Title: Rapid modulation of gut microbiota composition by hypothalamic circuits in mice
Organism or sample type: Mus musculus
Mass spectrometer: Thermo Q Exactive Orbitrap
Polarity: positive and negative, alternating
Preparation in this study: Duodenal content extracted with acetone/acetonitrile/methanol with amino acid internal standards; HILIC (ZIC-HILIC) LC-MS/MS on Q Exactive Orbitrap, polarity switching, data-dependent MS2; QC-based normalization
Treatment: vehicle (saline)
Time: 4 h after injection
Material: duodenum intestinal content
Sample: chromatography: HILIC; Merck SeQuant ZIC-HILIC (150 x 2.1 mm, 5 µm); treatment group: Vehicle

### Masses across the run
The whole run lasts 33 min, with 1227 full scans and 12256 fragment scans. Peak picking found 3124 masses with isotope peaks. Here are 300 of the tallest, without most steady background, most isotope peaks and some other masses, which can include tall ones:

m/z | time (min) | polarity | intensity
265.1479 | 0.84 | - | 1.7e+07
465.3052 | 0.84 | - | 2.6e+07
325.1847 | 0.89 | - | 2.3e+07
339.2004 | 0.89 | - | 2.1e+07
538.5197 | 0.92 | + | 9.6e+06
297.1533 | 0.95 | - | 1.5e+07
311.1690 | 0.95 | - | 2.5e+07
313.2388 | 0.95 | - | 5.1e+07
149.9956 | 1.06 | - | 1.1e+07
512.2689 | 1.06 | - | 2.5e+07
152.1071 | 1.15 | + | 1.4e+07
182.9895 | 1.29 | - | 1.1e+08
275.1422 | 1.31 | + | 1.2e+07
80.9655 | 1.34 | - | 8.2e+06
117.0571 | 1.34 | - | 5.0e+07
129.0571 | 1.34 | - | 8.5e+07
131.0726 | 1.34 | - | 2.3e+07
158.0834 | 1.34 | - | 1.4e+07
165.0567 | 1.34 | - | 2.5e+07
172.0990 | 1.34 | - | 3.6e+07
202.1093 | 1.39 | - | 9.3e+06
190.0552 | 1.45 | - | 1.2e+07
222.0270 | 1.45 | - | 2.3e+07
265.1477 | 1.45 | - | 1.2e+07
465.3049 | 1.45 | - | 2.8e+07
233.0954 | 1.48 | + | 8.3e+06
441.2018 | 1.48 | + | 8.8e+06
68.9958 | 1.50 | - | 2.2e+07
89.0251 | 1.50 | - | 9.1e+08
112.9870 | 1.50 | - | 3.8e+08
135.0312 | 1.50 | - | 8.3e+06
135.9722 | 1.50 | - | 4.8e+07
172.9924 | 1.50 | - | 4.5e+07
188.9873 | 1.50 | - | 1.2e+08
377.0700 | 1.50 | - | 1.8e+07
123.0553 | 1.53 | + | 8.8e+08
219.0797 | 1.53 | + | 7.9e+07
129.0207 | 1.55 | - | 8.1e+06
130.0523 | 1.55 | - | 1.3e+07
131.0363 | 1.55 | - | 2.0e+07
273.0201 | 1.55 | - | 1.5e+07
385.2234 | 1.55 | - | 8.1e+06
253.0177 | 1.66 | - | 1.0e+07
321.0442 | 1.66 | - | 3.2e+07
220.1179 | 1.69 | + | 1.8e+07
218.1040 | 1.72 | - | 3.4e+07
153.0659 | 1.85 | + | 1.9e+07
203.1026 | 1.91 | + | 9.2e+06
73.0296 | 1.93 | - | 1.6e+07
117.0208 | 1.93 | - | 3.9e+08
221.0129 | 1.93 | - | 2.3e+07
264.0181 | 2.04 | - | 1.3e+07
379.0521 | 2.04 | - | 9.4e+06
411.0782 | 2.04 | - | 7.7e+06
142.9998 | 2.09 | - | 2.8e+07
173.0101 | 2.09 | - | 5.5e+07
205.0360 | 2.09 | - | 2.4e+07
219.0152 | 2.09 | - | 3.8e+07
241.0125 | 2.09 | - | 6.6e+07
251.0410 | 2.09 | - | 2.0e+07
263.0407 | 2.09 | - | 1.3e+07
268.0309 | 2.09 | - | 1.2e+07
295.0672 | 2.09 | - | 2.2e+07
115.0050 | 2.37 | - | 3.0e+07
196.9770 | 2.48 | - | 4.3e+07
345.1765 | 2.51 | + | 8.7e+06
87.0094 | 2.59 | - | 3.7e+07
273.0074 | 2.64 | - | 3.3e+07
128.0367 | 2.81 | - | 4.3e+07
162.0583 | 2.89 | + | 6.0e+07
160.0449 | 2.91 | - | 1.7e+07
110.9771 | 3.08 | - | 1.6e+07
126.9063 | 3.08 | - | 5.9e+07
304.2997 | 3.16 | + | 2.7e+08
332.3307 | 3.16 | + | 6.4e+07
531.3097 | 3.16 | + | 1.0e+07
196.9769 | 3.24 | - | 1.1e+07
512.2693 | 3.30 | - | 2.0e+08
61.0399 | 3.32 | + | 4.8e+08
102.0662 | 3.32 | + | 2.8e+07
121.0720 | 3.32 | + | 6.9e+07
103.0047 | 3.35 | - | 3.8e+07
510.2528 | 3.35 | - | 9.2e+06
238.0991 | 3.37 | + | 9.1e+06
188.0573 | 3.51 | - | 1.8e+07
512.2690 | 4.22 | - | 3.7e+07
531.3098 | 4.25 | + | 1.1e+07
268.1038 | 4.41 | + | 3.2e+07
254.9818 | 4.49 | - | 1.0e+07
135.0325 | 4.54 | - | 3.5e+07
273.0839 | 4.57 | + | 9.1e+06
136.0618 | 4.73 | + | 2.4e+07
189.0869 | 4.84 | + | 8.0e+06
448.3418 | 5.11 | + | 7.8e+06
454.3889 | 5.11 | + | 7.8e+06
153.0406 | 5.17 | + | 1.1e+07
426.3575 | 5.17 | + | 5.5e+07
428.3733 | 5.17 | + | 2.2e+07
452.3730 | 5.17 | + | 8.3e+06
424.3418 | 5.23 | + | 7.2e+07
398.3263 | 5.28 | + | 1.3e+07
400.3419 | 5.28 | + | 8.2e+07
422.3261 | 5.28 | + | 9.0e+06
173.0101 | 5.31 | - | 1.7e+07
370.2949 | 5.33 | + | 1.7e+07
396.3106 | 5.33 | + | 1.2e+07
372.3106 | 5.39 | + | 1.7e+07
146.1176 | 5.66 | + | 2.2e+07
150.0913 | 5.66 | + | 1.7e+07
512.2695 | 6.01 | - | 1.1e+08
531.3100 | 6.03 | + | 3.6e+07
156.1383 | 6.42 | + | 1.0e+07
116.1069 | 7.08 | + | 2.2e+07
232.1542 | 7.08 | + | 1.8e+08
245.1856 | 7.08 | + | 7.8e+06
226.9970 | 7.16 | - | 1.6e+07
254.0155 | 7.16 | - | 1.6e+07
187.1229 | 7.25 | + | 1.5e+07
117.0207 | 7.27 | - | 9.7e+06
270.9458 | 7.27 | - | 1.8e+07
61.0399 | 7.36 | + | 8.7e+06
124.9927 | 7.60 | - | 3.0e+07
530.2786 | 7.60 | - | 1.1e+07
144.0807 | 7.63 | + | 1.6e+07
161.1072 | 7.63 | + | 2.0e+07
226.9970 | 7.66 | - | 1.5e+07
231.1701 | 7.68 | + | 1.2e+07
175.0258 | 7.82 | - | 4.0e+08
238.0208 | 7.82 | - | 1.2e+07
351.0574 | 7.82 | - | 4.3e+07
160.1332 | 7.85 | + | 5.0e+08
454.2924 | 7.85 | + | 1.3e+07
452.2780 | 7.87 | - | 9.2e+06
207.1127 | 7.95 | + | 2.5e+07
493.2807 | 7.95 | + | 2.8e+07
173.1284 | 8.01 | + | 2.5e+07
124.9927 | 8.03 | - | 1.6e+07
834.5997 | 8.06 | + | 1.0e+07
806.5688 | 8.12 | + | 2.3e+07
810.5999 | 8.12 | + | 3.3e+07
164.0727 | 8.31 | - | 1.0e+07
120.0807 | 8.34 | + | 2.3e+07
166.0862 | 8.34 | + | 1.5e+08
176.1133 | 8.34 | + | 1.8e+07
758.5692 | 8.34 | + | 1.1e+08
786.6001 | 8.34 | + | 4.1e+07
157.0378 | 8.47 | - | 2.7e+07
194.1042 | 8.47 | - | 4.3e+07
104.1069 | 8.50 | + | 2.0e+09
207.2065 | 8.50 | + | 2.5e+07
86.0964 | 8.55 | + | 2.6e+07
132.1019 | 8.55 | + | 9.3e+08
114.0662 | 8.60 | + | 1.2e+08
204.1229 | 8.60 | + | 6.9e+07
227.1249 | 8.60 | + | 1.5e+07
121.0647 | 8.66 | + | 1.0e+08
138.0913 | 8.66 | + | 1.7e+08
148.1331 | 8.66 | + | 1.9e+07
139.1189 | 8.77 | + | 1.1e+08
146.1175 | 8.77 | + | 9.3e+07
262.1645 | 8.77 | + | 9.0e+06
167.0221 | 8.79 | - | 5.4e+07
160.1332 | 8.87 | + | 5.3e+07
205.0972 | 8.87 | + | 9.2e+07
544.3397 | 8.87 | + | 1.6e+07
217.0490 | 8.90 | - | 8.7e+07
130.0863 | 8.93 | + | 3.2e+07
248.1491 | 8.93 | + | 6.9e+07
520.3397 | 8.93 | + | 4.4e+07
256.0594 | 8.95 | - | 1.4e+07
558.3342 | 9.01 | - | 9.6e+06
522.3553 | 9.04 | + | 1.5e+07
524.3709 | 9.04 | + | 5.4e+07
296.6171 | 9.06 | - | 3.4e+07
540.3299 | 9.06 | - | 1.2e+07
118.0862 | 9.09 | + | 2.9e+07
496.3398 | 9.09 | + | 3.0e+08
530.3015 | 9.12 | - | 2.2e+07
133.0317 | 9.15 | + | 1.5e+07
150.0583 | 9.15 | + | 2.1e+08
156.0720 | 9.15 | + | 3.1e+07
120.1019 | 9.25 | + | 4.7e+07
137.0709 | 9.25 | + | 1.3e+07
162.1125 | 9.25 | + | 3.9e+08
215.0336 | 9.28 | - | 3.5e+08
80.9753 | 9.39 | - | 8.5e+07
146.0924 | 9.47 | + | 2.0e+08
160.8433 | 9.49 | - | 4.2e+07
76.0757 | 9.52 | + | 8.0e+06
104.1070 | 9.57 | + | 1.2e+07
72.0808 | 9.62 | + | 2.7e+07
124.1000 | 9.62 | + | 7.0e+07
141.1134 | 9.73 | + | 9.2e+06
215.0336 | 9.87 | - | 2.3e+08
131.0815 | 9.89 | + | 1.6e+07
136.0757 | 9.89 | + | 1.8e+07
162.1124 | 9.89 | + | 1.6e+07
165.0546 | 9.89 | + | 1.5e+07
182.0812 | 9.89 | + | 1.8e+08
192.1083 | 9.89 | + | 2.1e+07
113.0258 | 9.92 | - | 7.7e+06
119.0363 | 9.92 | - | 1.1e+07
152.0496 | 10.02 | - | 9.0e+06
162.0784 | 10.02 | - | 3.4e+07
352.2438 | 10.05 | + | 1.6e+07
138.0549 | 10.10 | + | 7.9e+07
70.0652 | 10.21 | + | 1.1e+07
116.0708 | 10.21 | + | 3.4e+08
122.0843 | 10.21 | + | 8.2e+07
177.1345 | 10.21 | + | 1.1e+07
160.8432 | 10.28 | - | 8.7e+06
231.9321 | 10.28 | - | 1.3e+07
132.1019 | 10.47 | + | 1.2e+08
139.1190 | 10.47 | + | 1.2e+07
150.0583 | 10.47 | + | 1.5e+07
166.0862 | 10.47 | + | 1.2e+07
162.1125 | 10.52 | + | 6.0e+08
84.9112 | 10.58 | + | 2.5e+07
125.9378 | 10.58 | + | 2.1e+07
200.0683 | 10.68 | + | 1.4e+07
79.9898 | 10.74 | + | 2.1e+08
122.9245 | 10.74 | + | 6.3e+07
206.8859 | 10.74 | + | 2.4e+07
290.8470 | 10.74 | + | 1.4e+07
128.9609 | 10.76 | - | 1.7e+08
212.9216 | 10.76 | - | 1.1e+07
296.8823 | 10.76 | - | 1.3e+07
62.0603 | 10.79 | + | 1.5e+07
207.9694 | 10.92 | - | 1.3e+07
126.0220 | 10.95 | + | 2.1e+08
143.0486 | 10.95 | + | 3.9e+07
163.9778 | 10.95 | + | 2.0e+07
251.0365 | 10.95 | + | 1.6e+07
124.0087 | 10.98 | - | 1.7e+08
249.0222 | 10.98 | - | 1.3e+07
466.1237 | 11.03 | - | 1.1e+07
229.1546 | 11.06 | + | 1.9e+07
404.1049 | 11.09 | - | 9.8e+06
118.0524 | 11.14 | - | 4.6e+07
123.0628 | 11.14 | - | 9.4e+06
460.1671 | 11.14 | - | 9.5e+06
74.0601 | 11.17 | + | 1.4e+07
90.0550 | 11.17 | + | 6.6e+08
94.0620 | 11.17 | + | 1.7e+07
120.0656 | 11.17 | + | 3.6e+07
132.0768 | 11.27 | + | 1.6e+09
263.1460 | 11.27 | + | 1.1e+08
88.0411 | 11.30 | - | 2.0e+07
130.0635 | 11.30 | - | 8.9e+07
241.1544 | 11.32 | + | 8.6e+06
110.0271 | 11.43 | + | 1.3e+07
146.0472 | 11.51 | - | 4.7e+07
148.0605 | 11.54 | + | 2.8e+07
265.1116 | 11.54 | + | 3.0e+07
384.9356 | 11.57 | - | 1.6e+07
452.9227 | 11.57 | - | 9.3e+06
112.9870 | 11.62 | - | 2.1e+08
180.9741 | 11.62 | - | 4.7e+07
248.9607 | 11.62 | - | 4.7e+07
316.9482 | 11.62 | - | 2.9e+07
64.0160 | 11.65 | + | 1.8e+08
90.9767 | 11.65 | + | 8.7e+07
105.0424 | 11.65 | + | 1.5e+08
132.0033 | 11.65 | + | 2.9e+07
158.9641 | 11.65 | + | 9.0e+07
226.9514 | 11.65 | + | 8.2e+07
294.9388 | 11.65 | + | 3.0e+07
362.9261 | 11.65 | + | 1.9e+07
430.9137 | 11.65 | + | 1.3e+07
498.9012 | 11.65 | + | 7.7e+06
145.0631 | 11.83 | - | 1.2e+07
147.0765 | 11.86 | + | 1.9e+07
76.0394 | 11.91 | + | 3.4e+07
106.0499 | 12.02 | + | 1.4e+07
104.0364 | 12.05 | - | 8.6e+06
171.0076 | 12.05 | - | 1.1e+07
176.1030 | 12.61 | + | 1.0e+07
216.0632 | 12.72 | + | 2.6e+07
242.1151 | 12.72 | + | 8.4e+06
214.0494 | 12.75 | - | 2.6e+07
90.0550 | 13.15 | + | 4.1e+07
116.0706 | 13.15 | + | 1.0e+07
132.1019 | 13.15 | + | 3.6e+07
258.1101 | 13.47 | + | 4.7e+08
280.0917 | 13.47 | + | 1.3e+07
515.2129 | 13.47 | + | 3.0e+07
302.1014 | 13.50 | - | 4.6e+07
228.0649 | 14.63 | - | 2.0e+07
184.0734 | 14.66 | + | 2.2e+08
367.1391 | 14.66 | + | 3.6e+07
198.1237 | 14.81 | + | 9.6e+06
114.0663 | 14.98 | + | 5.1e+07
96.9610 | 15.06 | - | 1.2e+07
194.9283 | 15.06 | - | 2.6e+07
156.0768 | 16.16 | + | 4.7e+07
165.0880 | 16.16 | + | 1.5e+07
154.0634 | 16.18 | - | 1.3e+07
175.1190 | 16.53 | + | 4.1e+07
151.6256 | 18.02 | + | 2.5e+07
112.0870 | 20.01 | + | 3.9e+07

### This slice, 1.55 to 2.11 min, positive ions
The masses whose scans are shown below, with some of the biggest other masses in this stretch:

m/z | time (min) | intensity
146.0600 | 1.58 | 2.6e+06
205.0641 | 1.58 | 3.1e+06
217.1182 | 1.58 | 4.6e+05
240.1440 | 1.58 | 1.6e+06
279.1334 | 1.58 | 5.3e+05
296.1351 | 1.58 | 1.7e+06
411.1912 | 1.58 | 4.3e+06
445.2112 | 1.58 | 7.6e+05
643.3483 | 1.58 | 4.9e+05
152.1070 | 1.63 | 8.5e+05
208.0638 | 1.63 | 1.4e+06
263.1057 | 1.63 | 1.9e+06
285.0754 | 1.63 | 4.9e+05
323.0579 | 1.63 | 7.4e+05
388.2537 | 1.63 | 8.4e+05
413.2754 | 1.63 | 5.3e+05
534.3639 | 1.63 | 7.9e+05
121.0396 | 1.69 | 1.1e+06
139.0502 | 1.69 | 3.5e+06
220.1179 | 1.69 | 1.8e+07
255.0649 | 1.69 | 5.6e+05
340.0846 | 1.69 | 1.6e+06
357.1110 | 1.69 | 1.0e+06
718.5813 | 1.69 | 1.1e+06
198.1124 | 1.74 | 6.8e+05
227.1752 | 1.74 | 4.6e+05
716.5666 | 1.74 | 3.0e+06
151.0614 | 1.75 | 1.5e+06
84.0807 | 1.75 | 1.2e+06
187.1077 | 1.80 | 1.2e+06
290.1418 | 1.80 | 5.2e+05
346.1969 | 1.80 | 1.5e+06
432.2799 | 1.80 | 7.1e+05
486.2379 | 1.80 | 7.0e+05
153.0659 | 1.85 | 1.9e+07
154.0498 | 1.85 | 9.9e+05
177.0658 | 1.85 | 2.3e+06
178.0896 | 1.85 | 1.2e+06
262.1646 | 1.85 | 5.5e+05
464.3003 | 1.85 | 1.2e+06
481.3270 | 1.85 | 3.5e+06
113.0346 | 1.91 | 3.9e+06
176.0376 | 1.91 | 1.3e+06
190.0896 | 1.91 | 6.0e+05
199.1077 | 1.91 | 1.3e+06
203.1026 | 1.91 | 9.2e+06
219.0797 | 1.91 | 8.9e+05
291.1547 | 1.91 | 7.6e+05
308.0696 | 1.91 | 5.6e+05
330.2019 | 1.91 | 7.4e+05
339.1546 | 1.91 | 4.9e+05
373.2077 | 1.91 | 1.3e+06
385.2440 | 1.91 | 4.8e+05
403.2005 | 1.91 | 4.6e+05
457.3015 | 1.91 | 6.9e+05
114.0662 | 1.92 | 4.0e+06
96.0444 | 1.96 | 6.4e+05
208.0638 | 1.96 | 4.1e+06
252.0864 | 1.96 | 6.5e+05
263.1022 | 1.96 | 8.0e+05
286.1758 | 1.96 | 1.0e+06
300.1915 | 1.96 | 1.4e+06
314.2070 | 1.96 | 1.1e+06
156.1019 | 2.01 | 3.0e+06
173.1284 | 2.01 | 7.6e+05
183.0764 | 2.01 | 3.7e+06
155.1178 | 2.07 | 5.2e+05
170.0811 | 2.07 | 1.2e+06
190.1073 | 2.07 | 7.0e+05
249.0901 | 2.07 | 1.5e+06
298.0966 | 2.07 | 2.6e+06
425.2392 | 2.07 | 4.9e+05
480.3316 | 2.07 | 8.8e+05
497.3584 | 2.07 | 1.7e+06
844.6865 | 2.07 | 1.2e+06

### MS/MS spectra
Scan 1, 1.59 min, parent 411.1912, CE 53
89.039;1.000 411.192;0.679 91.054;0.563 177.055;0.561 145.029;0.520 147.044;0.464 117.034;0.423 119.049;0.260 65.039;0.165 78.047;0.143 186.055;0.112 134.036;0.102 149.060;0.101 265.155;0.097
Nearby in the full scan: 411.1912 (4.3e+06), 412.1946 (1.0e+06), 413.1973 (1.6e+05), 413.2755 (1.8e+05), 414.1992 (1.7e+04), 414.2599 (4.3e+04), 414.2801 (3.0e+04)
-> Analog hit: Feruloylputrescine | COc1cc(C=CC(=O)NCCCCN)ccc1O | [M+H]+ | delta +146.0368 | +C9H6O2. So [M+H]+ of C23H26N2O5. Probably a coumaroyl group added; the site is not known. The link is tentative.
Fragment ions:
  65.039: C5H5+
  78.047: C6H6+•
  89.039: C7H5+
  91.054: C7H7+
  117.034: C8H5O+
  134.036: C8H6O2+•
  145.029: C9H5O2+
  149.060: C9H9O2+
  177.055: C10H9O3+
  265.155: C14H21N2O3+
  411.192: C23H27N2O5+ precursor

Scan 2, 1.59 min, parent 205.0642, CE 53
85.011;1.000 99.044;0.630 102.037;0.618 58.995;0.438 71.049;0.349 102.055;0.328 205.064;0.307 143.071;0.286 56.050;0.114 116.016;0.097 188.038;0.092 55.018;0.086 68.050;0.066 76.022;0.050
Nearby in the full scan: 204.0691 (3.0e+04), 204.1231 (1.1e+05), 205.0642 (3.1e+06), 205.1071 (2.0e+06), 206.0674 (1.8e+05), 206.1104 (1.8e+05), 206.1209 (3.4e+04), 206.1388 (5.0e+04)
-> C7H13N2O3S+; most likely C7H12N2O3S as [M+H]+. No structure assigned.
Candidates for C7H12N2O3S [M+H]+, with the chance of each:
  24% 2-[(2-methyl-1,3-thiazolidine-4-carbonyl)amino]acetic acid, CC1NC(C(=O)NCC(=O)O)CS1
  4% C=CSCC(N)C(=O)NCC(=O)O (in silico)
  72% something else
Fragment ions:
  55.018: C3H3O+
  56.050: C3H6N+
  58.995: C2H3S+
  68.050: C4H6N+
  71.049: C4H7O+
  76.022: C2H6NS+
  85.011: C4H5S+
  99.044: C5H7O2+
  102.037: C4H8NS+
  102.055: C4H8NO2+
  116.016: C4H6NOS+ (C3H7NO2 lost)
  143.071: C7H11O3+ (H2N2S lost)
  188.038: C7H10NO3S+ (NH3 lost)
  205.064: C7H13N2O3S+ precursor

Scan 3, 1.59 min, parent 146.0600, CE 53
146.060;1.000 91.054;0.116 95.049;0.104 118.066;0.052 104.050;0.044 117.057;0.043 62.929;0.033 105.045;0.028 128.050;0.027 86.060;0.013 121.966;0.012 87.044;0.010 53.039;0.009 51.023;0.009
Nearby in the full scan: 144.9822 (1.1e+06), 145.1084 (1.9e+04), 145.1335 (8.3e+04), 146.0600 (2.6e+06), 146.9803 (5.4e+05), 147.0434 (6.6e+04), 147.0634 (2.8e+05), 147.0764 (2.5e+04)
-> Ion formula C9H8NO+; adduct and structure open. Class: Quinolines and derivatives.
Fragment ions:
  51.023: C4H3+ (C5H5NO lost)
  53.039: C4H5+ (C5H3NO lost)
  91.054: C7H7+ (C2HNO lost)
  104.050: C7H6N+ (C2H2O lost)
  117.057: C8H7N+•
  118.066: C8H8N+ (CO lost)
  128.050: C9H6N+ (H2O lost)
  146.060: C9H8NO+ precursor

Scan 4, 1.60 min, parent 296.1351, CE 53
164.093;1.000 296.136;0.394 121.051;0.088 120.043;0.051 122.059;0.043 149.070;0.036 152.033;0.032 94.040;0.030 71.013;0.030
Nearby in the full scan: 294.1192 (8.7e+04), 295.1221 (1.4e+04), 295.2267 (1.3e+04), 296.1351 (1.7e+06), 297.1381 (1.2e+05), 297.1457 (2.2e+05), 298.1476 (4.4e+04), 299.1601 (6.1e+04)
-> C12H17N5O4, seen as [M+H]+. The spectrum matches N6,N6-Dimethyladenosine, C(O)C1OC(n2cnc3c(N(C)C)ncnc32)C(O)C1O (MSI level 2).
Fragment ions:
  71.013: C3H3O2+
  94.040: C4H4N3+
  121.051: C5H5N4+
  164.093: C7H10N5+ from *n1cnc2c(N(C)C)ncnc21
  296.136: C12H18N5O4+ precursor

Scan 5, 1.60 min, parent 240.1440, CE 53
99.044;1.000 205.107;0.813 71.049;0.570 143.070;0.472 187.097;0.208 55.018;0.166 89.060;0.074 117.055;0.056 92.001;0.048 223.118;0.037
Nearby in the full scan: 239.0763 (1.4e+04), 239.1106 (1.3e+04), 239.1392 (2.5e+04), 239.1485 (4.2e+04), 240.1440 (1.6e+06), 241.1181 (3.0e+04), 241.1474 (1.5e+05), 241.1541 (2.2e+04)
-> Tentative composition C9H22NO6+.
Fragment ions:
  55.018: C3H3O+
  71.049: C4H7O+
  89.060: C4H9O2+
  99.044: C5H7O2+
  117.055: C5H9O3+
  143.070: C7H11O3+
  187.097: C9H15O4+ (2 H2O + NH3 lost)
  205.107: C9H17O5+ (H2O + NH3 lost)

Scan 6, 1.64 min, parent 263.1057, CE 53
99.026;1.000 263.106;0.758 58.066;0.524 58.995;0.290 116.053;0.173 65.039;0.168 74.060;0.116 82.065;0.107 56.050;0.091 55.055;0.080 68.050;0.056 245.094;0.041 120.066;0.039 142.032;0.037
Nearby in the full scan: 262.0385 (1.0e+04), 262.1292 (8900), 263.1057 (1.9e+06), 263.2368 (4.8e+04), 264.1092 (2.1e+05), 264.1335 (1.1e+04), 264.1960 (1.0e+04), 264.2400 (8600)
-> C10H19N2O4S+; most likely C10H18N2O4S as [M+H]+. No structure assigned. Class: Carboxylic acids and derivatives.
Candidates for C10H18N2O4S [M+H]+, with the chance of each:
  15% CC(O)C(NC(=O)C1CSC(C)(C)N1)C(=O)O (in silico)
  85% something else
Fragment ions:
  55.055: C4H7+
  56.050: C3H6N+
  58.066: C3H8N+
  58.995: C2H3S+
  65.039: C5H5+
  68.050: C4H6N+
  74.060: C3H8NO+
  82.065: C5H8N+
  99.026: C5H7S+
  116.053: C5H10NS+
  263.106: C10H19N2O4S+ precursor

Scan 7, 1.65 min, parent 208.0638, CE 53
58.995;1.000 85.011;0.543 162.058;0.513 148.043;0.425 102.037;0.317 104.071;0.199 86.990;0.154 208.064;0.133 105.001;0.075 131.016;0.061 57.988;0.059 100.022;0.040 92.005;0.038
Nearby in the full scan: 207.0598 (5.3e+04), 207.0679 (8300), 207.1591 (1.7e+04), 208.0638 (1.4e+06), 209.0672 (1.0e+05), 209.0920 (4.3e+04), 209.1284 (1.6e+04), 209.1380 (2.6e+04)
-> C7H14NO4S+; most likely C7H13NO4S as [M+H]+. No structure assigned. Class: Carboxylic acids and derivatives.
Candidates for C7H13NO4S [M+H]+, with the chance of each:
  21% CC(CC(=O)O)NC(CS)C(=O)O (in silico)
  3% COC(=O)C(C)NC(CS)C(=O)O (in silico)
  76% something else
Fragment ions:
  58.995: C2H3S+
  85.011: C4H5S+
  86.990: C3H3OS+
  100.022: C4H6NS+
  102.037: C4H8NS+
  104.071: C4H10NO2+
  105.001: C3H5O2S+
  131.016: C5H7O2S+ (C2H7NO2 lost)
  148.043: C5H10NO2S+ (C2H4O2 lost)
  162.058: C6H12NO2S+ (CH2O2 lost)
  208.064: C7H14NO4S+ precursor

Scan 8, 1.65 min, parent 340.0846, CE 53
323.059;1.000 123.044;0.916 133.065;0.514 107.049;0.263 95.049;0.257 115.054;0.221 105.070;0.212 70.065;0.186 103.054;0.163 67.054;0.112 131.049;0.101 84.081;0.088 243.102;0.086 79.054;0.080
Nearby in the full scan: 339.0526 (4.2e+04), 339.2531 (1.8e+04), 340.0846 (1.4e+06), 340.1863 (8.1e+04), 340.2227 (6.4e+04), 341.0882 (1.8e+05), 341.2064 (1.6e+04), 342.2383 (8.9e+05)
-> C15H18NO6S+; most likely C15H14O6S as [M+NH4]+. No structure assigned.
Candidates for C15H14O6S [M+NH4]+, with the chance of each:
  10% O=S(=O)(O)Oc1ccc(C2COc3cc(O)ccc3C2)cc1
  9% O=S(=O)(O)Oc1cccc(C2CCc3ccc(O)cc3O2)c1 (in silico)
  81% something else
Fragment ions:
  67.054: C5H7+
  79.054: C6H7+
  95.049: C6H7O+
  103.054: C8H7+
  105.070: C8H9+
  107.049: C7H7O+
  115.054: C9H7+
  123.044: C7H7O2+
  131.049: C9H7O+
  133.065: C9H9O+
  243.102: C15H15O3+ (H3NO3S lost)
  323.059: C15H15O6S+ (NH3 lost)

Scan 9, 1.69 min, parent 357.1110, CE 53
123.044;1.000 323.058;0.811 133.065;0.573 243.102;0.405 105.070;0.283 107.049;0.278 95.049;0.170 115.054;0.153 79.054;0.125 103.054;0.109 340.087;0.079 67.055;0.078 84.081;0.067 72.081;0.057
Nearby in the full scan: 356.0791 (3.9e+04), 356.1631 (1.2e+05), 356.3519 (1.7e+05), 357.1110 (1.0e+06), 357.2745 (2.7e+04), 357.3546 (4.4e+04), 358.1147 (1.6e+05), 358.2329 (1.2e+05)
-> Ion formula C15H21N2O6S+; adduct and structure open. Another ion of the same compound would help confirm this.
Fragment ions:
  67.055: C5H7+
  72.081: C4H10N+
  79.054: C6H7+
  84.081: C5H10N+
  95.049: C6H7O+
  103.054: C8H7+
  105.070: C8H9+
  107.049: C7H7O+
  115.054: C9H7+
  123.044: C7H7O2+
  133.065: C9H9O+

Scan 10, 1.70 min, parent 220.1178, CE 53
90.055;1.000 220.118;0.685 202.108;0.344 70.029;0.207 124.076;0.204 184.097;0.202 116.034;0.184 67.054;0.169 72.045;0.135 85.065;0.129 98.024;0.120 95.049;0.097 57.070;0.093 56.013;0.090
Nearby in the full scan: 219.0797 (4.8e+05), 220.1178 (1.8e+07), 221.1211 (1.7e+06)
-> [M+H]+, C9H17NO5, CC(C)(CO)C(O)C(=O)NCCC(=O)O, pantothenic acid [level 2] Stereochemistry is not determined. Compound class: Organic oxygen compounds > Organooxygen compounds.
Fragment ions:
  57.070: C4H9+
  67.054: C5H7+
  70.029: C3H4NO+
  72.045: C3H6NO+
  85.065: C5H9O+
  90.055: C3H8NO2+
  95.049: C6H7O+
  98.024: C4H4NO2+
  116.034: C4H6NO3+ from *C(=O)NCCC(=O)O
  124.076: C7H10NO+
  184.097: C9H14NO3+ (2 H2O lost)
  202.108: C9H16NO4+ (H2O lost)
  220.118: C9H18NO5+ precursor

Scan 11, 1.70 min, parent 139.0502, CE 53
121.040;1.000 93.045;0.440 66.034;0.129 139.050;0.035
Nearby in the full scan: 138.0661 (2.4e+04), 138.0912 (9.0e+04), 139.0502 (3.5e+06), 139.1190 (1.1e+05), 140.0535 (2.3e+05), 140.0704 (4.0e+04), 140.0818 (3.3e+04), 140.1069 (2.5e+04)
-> Likely Urocanic acid, O=C(O)C=Cc1cnc[nH]1 or a close isomer (C6H6N2O2, [M+H]+). Class: Azoles.
Candidates for C6H6N2O2 [M+H]+, with the chance of each:
  39% Urocanic acid, O=C(O)C=Cc1cnc[nH]1
  61% something else
Fragment ions:
  66.034: C4H4N+ (C2H3NO2 lost)
  93.045: C5H5N2+ (CH2O2 lost)
  121.040: C6H5N2O+ (H2O lost)
  139.050: C6H7N2O2+ precursor

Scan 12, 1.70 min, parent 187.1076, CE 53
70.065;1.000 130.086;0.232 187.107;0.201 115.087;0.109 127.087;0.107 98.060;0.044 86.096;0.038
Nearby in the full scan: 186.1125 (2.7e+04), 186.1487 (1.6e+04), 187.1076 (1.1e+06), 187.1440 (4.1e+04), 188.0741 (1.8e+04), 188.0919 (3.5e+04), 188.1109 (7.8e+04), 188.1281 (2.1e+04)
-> C8H15N2O3+; most likely C8H14N2O3 as [M+H]+. No structure assigned.
Fragment ions:
  70.065: C4H8N+
  98.060: C5H8NO+ (C3H7NO2 lost)
  115.087: C5H11N2O+ (C3H4O2 lost)
  127.087: C6H11N2O+ (C2H4O2 lost)
  130.086: C6H12NO2+ (C2H3NO lost)
  187.107: C8H15N2O3+ precursor

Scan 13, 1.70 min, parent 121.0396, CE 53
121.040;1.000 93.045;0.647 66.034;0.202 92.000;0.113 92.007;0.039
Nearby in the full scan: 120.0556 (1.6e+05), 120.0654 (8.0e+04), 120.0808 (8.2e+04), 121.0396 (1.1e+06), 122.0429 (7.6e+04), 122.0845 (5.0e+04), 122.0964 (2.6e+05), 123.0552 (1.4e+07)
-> Comes out with scan 11, and the two masses fit one molecule, C6H6N2O2, as [M+H]+ there and [M+H-H2O]+ here. That would make the ion C6H5N2O+.
Fragment ions:
  66.034: C4H4N+ (C2HNO lost)
  92.000: C4N2O+•
  93.045: C5H5N2+ (CO lost)
  121.040: C6H5N2O+ precursor

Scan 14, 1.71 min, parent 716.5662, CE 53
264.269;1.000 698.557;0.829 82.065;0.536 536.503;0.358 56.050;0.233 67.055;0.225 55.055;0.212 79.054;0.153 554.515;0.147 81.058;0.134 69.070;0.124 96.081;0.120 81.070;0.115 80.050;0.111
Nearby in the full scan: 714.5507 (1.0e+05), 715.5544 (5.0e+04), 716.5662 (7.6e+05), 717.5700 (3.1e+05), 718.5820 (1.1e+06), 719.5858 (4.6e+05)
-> C40H78NO9+; most likely C40H77NO9 as [M+H]+. No structure assigned. Class: Sphingolipids.
Fragment ions:
  55.055: C4H7+
  56.050: C3H6N+
  67.055: C5H7+
  69.070: C5H9+
  79.054: C6H7+
  80.050: C5H6N+
  81.070: C6H9+
  82.065: C5H8N+
  96.081: C6H10N+
  264.269: C18H34N+
  536.503: C34H66NO3+
  554.515: C34H68NO4+
  698.557: C40H76NO8+ (H2O lost)

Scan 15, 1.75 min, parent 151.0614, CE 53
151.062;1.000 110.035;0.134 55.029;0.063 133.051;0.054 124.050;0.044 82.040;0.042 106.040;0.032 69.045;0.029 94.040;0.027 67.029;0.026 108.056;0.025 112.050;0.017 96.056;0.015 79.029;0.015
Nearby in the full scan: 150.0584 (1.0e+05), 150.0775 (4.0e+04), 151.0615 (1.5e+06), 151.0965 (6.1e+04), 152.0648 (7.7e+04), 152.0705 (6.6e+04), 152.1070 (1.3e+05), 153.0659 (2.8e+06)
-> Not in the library, but it fragments like 3-methyladenine (Cn1cnc(N)c2ncnc1-2) offset by +0.9840 = +O -HN. Likely C6H6N4O, observed as [M+H]+. The link is tentative.
Fragment ions:
  55.029: C2H3N2+ (C4H4N2O lost)
  69.045: C3H5N2+ (C3H2N2O lost)
  79.029: C4H3N2+ (C2H4N2O lost)
  82.040: C3H4N3+ (C3H3NO lost)
  94.040: C4H4N3+ (C2H3NO lost)
  96.056: C4H6N3+ (C2HNO lost)
  106.040: C5H4N3+ (CH3NO lost)
  108.056: C5H6N3+ (HNCO lost)
  110.035: C4H4N3O+ (C2H3N lost)
  124.050: C5H6N3O+ (HCN lost)
  133.051: C6H5N4+ (H2O lost)
  151.062: C6H7N4O+ precursor

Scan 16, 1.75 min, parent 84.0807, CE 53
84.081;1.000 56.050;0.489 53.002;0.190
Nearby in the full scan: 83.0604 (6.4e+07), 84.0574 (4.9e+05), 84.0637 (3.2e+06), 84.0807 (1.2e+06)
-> Ion formula C5H10N+; adduct and structure open.
Candidates for C5H11NO [M+H-H2O]+, with the chance of each:
  20% Isovaleramide, CC(C)CC(N)=O
  5% N-Butylformamide, CCCCNC=O
  75% something else
Fragment ions:
  56.050: C3H6N+ (C2H4 lost)
  84.081: C5H10N+ precursor

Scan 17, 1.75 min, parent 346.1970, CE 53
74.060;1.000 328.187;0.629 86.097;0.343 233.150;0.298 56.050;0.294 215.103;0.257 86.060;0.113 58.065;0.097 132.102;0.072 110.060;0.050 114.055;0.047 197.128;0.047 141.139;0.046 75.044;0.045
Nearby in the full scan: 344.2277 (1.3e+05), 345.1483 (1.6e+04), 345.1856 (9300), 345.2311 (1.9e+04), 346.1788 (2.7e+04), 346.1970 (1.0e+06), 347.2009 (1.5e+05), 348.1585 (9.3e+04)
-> C15H28N3O6+; most likely C15H27N3O6 as [M+H]+. No structure assigned. Class: Carboxylic acids and derivatives.
Fragment ions:
  56.050: C3H6N+
  58.065: C3H8N+
  74.060: C3H8NO+
  75.044: C3H7O2+
  86.060: C4H8NO+
  86.097: C5H12N+
  110.060: C6H8NO+
  114.055: C5H8NO2+
  132.102: C6H14NO2+
  141.139: C8H17N2+
  197.128: C10H17N2O2+
  215.103: C9H15N2O4+
  233.150: C10H21N2O4+
  328.187: C15H26N3O5+ (H2O lost)

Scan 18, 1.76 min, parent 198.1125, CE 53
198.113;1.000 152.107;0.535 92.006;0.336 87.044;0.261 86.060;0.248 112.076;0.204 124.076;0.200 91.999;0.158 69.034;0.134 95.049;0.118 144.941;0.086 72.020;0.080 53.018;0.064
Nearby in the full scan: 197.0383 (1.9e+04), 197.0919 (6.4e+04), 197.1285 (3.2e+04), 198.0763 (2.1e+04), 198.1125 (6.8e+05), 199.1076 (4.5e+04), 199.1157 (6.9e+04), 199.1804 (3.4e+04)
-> C10H16NO3+; most likely C10H15NO3 as [M+H]+. No structure assigned.
Candidates for C10H15NO3 [M+H]+, with the chance of each:
  24% C#CCCCC(=O)NCCCC(=O)O (in silico)
  76% something else
Fragment ions:
  69.034: C4H5O+
  86.060: C4H8NO+
  87.044: C4H7O2+
  95.049: C6H7O+
  112.076: C6H10NO+ (C4H6O2 lost)
  124.076: C7H10NO+ (C3H6O2 lost)
  152.107: C9H14NO+ (CH2O2 lost)
  198.113: C10H16NO3+ precursor

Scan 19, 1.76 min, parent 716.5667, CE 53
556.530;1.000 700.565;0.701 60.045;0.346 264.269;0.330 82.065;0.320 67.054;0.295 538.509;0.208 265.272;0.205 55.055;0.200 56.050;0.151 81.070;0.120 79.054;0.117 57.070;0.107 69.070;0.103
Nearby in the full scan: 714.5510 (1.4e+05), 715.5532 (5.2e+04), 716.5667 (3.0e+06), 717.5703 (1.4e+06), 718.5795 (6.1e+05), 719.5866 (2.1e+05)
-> Tentative composition C40H78NO9+.
Fragment ions:
  55.055: C4H7+
  57.070: C4H9+
  67.054: C5H7+
  69.070: C5H9+
  79.054: C6H7+
  81.070: C6H9+
  264.269: C18H34N+
  556.530: C34H70NO4+

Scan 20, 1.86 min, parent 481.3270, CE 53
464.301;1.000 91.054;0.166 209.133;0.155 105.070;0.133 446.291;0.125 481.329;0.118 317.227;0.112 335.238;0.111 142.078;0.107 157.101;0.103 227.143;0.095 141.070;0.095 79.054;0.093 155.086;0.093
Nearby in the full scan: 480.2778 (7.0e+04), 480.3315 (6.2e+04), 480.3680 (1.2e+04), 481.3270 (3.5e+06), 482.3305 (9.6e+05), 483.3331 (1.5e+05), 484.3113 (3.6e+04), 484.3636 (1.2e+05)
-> C26H45N2O6+; most likely C26H41NO6 as [M+NH4]+. No structure assigned.
Candidates for C26H41NO6 [M+NH4]+, with the chance of each:
  12% 7-oxo-glycodeoxycholate, CC(CCC(=O)NCC(=O)O)C1CCC2C3C(=O)CC4CC(O)CCC4(C)C3CC(O)C12C
  88% something else
Fragment ions:
  79.054: C6H7+
  91.054: C7H7+
  105.070: C8H9+
  141.070: C11H9+
  142.078: C11H10+•
  155.086: C12H11+
  157.101: C12H13+
  209.133: C16H17+
  227.143: C16H19O+
  317.227: C24H29+
  335.238: C24H31O+
  446.291: C26H40NO5+ (H2O + NH3 lost)
  464.301: C26H42NO6+ (NH3 lost)
  481.329: C26H45N2O6+ precursor

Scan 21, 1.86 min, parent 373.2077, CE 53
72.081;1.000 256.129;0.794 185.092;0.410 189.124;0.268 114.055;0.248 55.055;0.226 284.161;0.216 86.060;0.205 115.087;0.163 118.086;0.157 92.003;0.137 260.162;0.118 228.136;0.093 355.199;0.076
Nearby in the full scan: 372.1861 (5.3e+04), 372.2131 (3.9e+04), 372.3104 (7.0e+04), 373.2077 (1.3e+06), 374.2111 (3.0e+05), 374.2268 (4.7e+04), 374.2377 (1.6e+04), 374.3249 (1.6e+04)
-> C16H29N4O6+; most likely C16H28N4O6 as [M+H]+. No structure assigned.
Candidates for C16H28N4O6 [M+H]+, with the chance of each:
  17% CC(=O)NC(C)C(=O)NC(C)C(=O)NC(C)C(=O)NC(C(=O)O)C(C)C (in silico)
  4% CC(=O)NC(C)C(=O)NC(C)C(=O)NC(C(=O)NC(C)C(=O)O)C(C)C
  79% something else
Fragment ions:
  55.055: C4H7+
  72.081: C4H10N+
  86.060: C4H8NO+
  114.055: C5H8NO2+
  115.087: C5H11N2O+
  118.086: C5H12NO2+
  185.092: C8H13N2O3+
  189.124: C8H17N2O3+
  256.129: C11H18N3O4+
  284.161: C13H22N3O4+ (C3H7NO2 lost)
  355.199: C16H27N4O5+ (H2O lost)

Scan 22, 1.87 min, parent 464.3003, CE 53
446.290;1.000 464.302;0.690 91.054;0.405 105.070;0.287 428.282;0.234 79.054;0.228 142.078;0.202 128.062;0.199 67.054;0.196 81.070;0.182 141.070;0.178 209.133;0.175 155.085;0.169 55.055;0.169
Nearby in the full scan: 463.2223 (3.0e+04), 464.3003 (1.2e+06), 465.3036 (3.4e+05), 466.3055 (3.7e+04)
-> Comes out with scan 20, and together they fit one molecule, C26H41NO6, as [M+NH4]+ there and [M+H]+ here. The ion is then C26H42NO6+.
Fragment ions:
  55.055: C4H7+
  67.054: C5H7+
  79.054: C6H7+
  81.070: C6H9+
  91.054: C7H7+
  105.070: C8H9+
  128.062: C10H8+•
  141.070: C11H9+
  142.078: C11H10+•
  155.085: C12H11+
  209.133: C16H17+
  446.290: C26H40NO5+ (H2O lost)
  464.302: C26H42NO6+ precursor

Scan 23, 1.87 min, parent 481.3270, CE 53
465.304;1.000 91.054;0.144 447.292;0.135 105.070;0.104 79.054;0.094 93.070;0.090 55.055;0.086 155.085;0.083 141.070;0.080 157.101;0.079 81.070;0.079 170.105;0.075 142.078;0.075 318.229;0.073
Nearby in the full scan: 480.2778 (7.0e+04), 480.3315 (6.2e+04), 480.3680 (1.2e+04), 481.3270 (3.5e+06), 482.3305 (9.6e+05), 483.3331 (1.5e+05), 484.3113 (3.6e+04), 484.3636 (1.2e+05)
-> Ion formula C26H45N2O6+; adduct and structure open. This scan alone may not settle the call.

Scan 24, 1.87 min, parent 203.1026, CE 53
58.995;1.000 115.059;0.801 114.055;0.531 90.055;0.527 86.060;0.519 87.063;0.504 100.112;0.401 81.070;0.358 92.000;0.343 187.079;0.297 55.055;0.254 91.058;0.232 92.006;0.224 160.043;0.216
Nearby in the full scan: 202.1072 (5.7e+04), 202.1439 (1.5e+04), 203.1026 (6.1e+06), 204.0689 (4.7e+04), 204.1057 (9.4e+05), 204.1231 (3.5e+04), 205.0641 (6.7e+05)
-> Tentative composition C8H15N2O4+. Some main peaks are unassigned, so the spectrum may be mixed.

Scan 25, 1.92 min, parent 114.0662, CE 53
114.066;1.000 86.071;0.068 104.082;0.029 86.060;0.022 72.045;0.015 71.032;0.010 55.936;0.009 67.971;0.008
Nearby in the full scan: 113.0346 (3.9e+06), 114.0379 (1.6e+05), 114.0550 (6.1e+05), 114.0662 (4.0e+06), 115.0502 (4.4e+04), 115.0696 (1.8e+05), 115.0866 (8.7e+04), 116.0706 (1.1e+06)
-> Ion formula C4H8N3O+; adduct and structure open. Class: Carboxylic acids and derivatives.
Fragment ions:
  72.045: C3H6NO+ (CH2N2 lost)
  86.071: C3H8N3+ (CO lost)
  114.066: C4H8N3O+ precursor

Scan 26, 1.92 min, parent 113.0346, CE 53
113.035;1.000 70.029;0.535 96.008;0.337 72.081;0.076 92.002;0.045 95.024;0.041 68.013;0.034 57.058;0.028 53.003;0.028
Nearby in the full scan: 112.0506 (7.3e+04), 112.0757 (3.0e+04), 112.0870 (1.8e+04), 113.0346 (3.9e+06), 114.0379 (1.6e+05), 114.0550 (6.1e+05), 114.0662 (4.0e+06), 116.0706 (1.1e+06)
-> Ion formula C4H5N2O2+; adduct and structure open. Class: Diazines.
Fragment ions:
  53.003: C3HO+ (CH4N2O lost)
  68.013: C3H2NO+ (CH3NO lost)
  70.029: C3H4NO+ (HNCO lost)
  95.024: C4H3N2O+ (H2O lost)
  96.008: C4H2NO2+ (NH3 lost)
  113.035: C4H5N2O2+ precursor

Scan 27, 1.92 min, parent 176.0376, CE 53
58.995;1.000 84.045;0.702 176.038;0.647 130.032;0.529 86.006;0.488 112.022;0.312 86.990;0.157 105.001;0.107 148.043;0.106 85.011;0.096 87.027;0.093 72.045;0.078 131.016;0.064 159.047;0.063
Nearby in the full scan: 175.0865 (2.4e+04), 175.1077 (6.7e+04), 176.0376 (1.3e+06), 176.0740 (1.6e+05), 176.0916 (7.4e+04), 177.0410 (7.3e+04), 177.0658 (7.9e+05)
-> Ion formula C6H10NO3S+; adduct and structure open.
Candidates for C6H9NO3S [M+H]+, with the chance of each:
  27% 2-acetyl-1,3-thiazolidine-4-carboxylic acid, CC(=O)C1NC(C(=O)O)CS1
  3% O=CCC1NC(C(=O)O)CS1 (in silico)
  70% something else
Fragment ions:
  58.995: C2H3S+
  72.045: C3H6NO+
  84.045: C4H6NO+ (C2H4O2S lost)
  85.011: C4H5S+ (C2H5NO3 lost)
  86.006: C3H4NS+ (C3H6O3 lost)
  86.990: C3H3OS+ (C3H7NO2 lost)
  87.027: C4H7S+ (C2H3NO3 lost)
  105.001: C3H5O2S+ (C3H5NO lost)
  112.022: C5H6NS+ (CH2O2 + H2O lost)
  130.032: C5H8NOS+ (CH2O2 lost)
  131.016: C5H7O2S+ (CH3NO lost)
  148.043: C5H10NO2S+ (CO lost)
  176.038: C6H10NO3S+ precursor

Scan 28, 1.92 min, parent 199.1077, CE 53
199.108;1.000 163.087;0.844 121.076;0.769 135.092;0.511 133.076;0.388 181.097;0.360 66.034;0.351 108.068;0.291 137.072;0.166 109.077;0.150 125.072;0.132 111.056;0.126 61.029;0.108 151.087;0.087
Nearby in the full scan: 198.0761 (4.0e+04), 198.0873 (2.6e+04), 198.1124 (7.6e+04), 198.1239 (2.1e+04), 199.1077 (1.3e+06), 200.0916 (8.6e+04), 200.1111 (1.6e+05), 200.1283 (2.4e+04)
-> C9H15N2O3+; most likely C9H14N2O3 as [M+H]+. No structure assigned.
Candidates for C9H14N2O3 [M+H]+, with the chance of each:
  16% 4-(6-methylpyrazin-2-yl)butane-1,2,3-triol, Cc1cncc(CC(O)C(O)CO)n1
  13% 2-Methyl-3-(2',3',4'-trihydroxybutyl)pyrazine, Cc1nccnc1CC(O)C(O)CO
  71% something else
Fragment ions:
  61.029: C2H5O2+
  66.034: C4H4N+
  108.068: C6H8N2+•
  109.077: C6H9N2+ (C3H6O3 lost)
  111.056: C5H7N2O+ (C4H8O2 lost)
  121.076: C7H9N2+ (C2H6O3 lost)
  125.072: C6H9N2O+ (C3H6O2 lost)
  133.076: C8H9N2+
  135.092: C8H11N2+ (CH2O2 + H2O lost)
  137.072: C7H9N2O+ (C2H6O2 lost)
  151.087: C8H11N2O+ (CH4O2 lost)
  163.087: C9H11N2O+ (2 H2O lost)
  181.097: C9H13N2O2+ (H2O lost)
  199.108: C9H15N2O3+ precursor

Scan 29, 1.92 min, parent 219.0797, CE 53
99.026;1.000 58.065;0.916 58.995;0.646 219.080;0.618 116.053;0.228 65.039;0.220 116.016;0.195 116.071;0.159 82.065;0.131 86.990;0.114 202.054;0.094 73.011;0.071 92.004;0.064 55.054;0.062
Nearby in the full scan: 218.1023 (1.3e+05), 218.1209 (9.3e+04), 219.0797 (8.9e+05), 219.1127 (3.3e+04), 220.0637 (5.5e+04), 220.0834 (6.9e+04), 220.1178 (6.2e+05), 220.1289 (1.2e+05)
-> C8H15N2O3S+; most likely C8H14N2O3S as [M+H]+. No structure assigned.
Candidates for C8H14N2O3S [M+H]+, with the chance of each:
  11% CC1(C)NC(C(=O)NCC(=O)O)CS1 (in silico)
  6% CCC1NC(C(=O)NCC(=O)O)CS1 (in silico)
  3% C=CCSCC(N)C(=O)NCC(=O)O (in silico)
  80% something else
Fragment ions:
  55.054: C4H7+
  58.065: C3H8N+
  58.995: C2H3S+
  65.039: C5H5+
  73.011: C3H5S+
  82.065: C5H8N+
  86.990: C3H3OS+
  99.026: C5H7S+
  116.016: C4H6NOS+
  116.053: C5H10NS+
  116.071: C5H10NO2+
  202.054: C8H12NO3S+ (NH3 lost)
  219.080: C8H15N2O3S+ precursor

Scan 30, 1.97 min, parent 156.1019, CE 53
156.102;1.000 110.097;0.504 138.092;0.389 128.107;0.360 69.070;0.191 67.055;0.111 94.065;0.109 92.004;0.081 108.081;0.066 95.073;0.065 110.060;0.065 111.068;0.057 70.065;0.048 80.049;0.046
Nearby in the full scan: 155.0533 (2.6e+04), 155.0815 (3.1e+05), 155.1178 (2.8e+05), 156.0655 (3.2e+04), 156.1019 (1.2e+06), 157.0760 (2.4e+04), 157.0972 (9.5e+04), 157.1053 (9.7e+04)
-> C8H14NO2+; most likely C8H13NO2 as [M+H]+. No structure assigned.
Fragment ions:
  67.055: C5H7+ (C3H7NO2 lost)
  69.070: C5H9+ (C3H5NO2 lost)
  70.065: C4H8N+ (C4H6O2 lost)
  80.049: C5H6N+ (C3H8O2 lost)
  94.065: C6H8N+ (C2H6O2 lost)
  108.081: C7H10N+ (CH4O2 lost)
  110.060: C6H8NO+ (C2H6O lost)
  110.097: C7H12N+ (CH2O2 lost)
  128.107: C7H14NO+ (CO lost)
  138.092: C8H12NO+ (H2O lost)
  156.102: C8H14NO2+ precursor

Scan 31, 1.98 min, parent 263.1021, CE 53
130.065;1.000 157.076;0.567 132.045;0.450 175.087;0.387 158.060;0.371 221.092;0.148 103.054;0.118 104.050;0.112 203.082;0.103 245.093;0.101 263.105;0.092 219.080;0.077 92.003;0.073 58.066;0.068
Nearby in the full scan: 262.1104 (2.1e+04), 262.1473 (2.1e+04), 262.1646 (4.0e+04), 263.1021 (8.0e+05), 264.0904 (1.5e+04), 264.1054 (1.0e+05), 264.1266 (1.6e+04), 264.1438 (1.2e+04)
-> C13H15N2O4+; most likely C13H14N2O4 as [M+H]+. No structure assigned. Class: Indoles and derivatives.
Candidates for C13H14N2O4 [M+H]+, with the chance of each:
  40% CC(=O)N1C(C(=O)O)CC2(O)c3ccccc3NC12
  16% 2-acetamido-3-(2-oxo-1,3-dihydroindol-3-yl)propanoic acid, CC(=O)NC(CC1C(=O)Nc2ccccc21)C(=O)O
  44% something else
Fragment ions:
  58.066: C3H8N+
  103.054: C8H7+
  104.050: C7H6N+
  130.065: C9H8N+
  132.045: C8H6NO+
  157.076: C10H9N2+
  158.060: C10H8NO+
  175.087: C10H11N2O+ (C3H4O3 lost)
  203.082: C11H11N2O2+ (C2H4O2 lost)
  221.092: C11H13N2O3+ (C2H2O lost)
  245.093: C13H13N2O3+ (H2O lost)
  263.105: C13H15N2O4+ precursor

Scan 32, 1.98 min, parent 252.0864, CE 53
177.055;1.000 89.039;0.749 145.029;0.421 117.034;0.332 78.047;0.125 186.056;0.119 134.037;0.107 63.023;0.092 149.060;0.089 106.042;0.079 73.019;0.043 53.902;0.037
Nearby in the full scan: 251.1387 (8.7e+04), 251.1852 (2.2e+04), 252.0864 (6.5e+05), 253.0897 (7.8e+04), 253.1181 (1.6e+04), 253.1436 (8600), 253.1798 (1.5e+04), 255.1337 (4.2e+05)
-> C12H14NO5+; most likely C12H13NO5 as [M+H]+. No structure assigned.
Candidates for C12H13NO5 [M+H]+, with the chance of each:
  44% N-feruloylglycine, COc1cc(C=CC(=O)NCC(=O)O)ccc1O
  56% something else
Fragment ions:
  63.023: C5H3+
  78.047: C6H6+•
  89.039: C7H5+
  117.034: C8H5O+
  134.037: C8H6O2+•
  145.029: C9H5O2+
  149.060: C9H9O2+
  177.055: C10H9O3+ (C2H5NO2 lost)
  186.056: C11H8NO2+

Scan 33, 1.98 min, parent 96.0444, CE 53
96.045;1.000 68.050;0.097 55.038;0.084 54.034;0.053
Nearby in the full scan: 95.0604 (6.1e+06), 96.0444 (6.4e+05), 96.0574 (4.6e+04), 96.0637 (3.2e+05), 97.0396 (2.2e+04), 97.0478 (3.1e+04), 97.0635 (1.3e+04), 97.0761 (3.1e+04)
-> Ion formula C5H6NO+; adduct and structure open.
Fragment ions:
  54.034: C3H4N+ (C2H2O lost)
  68.050: C4H6N+ (CO lost)
  96.045: C5H6NO+ precursor

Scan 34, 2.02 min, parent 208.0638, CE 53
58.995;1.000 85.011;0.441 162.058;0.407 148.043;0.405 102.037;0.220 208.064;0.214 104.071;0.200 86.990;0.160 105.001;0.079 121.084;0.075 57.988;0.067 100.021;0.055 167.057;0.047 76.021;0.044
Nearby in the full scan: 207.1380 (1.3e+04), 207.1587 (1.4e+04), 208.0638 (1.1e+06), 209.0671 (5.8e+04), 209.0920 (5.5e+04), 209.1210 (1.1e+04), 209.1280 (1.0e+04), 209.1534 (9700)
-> C7H14NO4S+; most likely C7H13NO4S as [M+H]+. No structure assigned.
Candidates for C7H13NO4S [M+H]+, with the chance of each:
  21% CC(CC(=O)O)NC(CS)C(=O)O (in silico)
  3% COC(=O)C(C)NC(CS)C(=O)O (in silico)
  76% something else
Fragment ions:
  58.995: C2H3S+
  76.021: C2H6NS+
  85.011: C4H5S+
  86.990: C3H3OS+
  100.021: C4H6NS+
  102.037: C4H8NS+
  104.071: C4H10NO2+
  105.001: C3H5O2S+
  148.043: C5H10NO2S+ (C2H4O2 lost)
  162.058: C6H12NO2S+ (CH2O2 lost)
  208.064: C7H14NO4S+ precursor

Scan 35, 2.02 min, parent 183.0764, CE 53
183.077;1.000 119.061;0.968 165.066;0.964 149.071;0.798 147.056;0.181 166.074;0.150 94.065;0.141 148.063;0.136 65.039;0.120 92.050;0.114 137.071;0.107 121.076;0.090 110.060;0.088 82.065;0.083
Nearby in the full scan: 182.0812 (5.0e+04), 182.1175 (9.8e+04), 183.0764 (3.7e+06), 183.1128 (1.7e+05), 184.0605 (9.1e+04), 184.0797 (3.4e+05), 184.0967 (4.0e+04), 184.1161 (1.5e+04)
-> C8H11N2O3+; most likely C8H10N2O3 as [M+H]+. No structure assigned.
Candidates for C8H10N2O3 [M+H]+, with the chance of each:
  39% Cc1ncc(CO)c(C=NO)c1O
  8% Cc1c(CO)cnc(C=NO)c1O
  53% something else
Fragment ions:
  65.039: C5H5+
  82.065: C5H8N+
  92.050: C6H6N+ (C2H5NO3 lost)
  94.065: C6H8N+ (C2H3NO3 lost)
  110.060: C6H8NO+ (C2H3NO2 lost)
  119.061: C7H7N2+ (CH2O2 + H2O lost)
  121.076: C7H9N2+ (CH2O3 lost)
  137.071: C7H9N2O+ (CH2O2 lost)
  147.056: C8H7N2O+ (2 H2O lost)
  148.063: C8H8N2O+•
  165.066: C8H9N2O2+ (H2O lost)
  166.074: C8H10N2O2+•
  183.077: C8H11N2O3+ precursor

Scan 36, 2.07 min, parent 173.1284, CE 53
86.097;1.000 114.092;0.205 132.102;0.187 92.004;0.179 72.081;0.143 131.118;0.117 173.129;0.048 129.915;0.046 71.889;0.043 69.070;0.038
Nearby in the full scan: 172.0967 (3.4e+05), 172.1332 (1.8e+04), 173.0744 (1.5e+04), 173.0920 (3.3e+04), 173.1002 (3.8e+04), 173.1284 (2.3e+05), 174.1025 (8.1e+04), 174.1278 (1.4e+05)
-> C8H17N2O2+; most likely C8H16N2O2 as [M+H]+. No structure assigned.
Fragment ions:
  72.081: C4H10N+
  86.097: C5H12N+ (C3H5NO2 lost)
  114.092: C6H12NO+ (C2H5NO lost)
  131.118: C6H15N2O+ (C2H2O lost)
  132.102: C6H14NO2+ (C2H3N lost)
  173.129: C8H17N2O2+ precursor

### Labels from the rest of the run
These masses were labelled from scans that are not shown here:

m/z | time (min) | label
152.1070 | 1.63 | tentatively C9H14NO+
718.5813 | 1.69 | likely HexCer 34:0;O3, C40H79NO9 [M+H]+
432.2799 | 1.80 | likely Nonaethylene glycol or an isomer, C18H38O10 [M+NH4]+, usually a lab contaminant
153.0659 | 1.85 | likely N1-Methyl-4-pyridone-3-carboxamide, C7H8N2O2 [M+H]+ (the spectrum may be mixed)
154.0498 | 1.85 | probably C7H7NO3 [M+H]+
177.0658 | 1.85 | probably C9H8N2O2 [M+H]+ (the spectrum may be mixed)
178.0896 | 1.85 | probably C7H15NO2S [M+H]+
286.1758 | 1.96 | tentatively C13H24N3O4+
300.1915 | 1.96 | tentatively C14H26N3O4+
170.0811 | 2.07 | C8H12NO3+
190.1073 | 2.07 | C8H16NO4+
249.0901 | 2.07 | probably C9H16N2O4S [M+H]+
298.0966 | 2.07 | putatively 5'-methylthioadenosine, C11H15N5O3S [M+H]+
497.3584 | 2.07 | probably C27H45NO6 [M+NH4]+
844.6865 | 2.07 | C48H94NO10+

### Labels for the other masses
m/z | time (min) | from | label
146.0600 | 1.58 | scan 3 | C9H8NO+
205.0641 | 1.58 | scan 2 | probably C7H12N2O3S [M+H]+
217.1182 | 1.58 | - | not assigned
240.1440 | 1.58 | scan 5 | tentatively C9H22NO6+
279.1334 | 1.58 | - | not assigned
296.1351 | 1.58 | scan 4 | putatively N6,N6-Dimethyladenosine, C12H17N5O4 [M+H]+
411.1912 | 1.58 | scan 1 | probably C23H26N2O5 [M+H]+
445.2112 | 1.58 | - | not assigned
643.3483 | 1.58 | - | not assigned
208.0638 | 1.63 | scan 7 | probably C7H13NO4S [M+H]+
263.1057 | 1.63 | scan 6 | probably C10H18N2O4S [M+H]+
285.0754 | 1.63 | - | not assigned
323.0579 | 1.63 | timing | probably [M+H]+ of the molecule that gives 340.0846 (C15H14O6S)
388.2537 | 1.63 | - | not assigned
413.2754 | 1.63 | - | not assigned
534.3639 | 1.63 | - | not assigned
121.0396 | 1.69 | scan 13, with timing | probably [M+H-H2O]+ of the molecule that gives 139.0502 (likely Urocanic acid or an isomer)
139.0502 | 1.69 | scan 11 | likely Urocanic acid or an isomer, C6H6N2O2 [M+H]+
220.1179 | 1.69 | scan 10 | putatively pantothenic acid, C9H17NO5 [M+H]+
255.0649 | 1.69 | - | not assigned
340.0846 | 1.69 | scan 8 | probably C15H14O6S [M+NH4]+
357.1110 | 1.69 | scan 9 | probably C15H21N2O6S+
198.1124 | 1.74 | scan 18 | probably C10H15NO3 [M+H]+
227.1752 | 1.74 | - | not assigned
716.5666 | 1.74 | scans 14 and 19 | probably C40H77NO9 [M+H]+
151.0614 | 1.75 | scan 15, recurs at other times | probably C6H6N4O [M+H]+ (perhaps background, or a peak's tail)
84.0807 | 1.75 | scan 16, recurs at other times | C5H10N+ (perhaps background, or a peak's tail)
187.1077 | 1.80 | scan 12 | probably C8H14N2O3 [M+H]+
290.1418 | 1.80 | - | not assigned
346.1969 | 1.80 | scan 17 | probably C15H27N3O6 [M+H]+
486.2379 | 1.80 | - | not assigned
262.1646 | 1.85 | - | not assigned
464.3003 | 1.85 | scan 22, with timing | probably [M+H]+ of the molecule that gives 481.3270 (C26H41NO6)
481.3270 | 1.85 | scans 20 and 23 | probably C26H41NO6 [M+NH4]+
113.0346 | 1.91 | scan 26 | C4H5N2O2+
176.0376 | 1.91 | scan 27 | C6H10NO3S+
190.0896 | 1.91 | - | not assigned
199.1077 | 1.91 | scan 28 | probably C9H14N2O3 [M+H]+
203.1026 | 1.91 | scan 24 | tentatively C8H15N2O4+ (the spectrum may be mixed)
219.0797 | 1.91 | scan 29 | probably C8H14N2O3S [M+H]+
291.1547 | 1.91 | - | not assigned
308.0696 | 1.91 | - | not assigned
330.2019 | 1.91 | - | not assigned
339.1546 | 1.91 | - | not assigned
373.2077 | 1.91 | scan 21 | probably C16H28N4O6 [M+H]+
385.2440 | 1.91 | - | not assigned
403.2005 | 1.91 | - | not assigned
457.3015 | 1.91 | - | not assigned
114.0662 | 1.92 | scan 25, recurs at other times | C4H8N3O+ (perhaps background, or a peak's tail)
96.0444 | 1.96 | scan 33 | C5H6NO+
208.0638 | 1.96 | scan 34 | probably C7H13NO4S [M+H]+
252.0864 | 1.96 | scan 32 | probably C12H13NO5 [M+H]+
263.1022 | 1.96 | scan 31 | probably C13H14N2O4 [M+H]+
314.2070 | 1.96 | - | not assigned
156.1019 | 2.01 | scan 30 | probably C8H13NO2 [M+H]+
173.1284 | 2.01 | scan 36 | probably C8H16N2O2 [M+H]+
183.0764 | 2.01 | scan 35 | probably C8H10N2O3 [M+H]+
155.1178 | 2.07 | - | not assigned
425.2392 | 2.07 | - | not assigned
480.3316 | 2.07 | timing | probably [M+H]+ of the molecule that gives 497.3584 (C27H45NO6)

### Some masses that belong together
- At 1.69 min, 2 masses probably come from one molecule, likely Urocanic acid or an isomer (C6H6N2O2): 139.0502 [M+H]+ and 121.0396 [M+H-H2O]+.
- At 1.69 min, 2 masses probably come from one molecule, C15H14O6S: 340.0846 [M+NH4]+ and 323.0579 [M+H]+.
- At 1.85 min, 2 masses probably come from one molecule, C26H41NO6: 481.3270 [M+NH4]+ and 464.3003 [M+H]+.
- At 2.07 min, 2 masses probably come from one molecule, C27H45NO6: 497.3584 [M+NH4]+ and 480.3316 [M+H]+.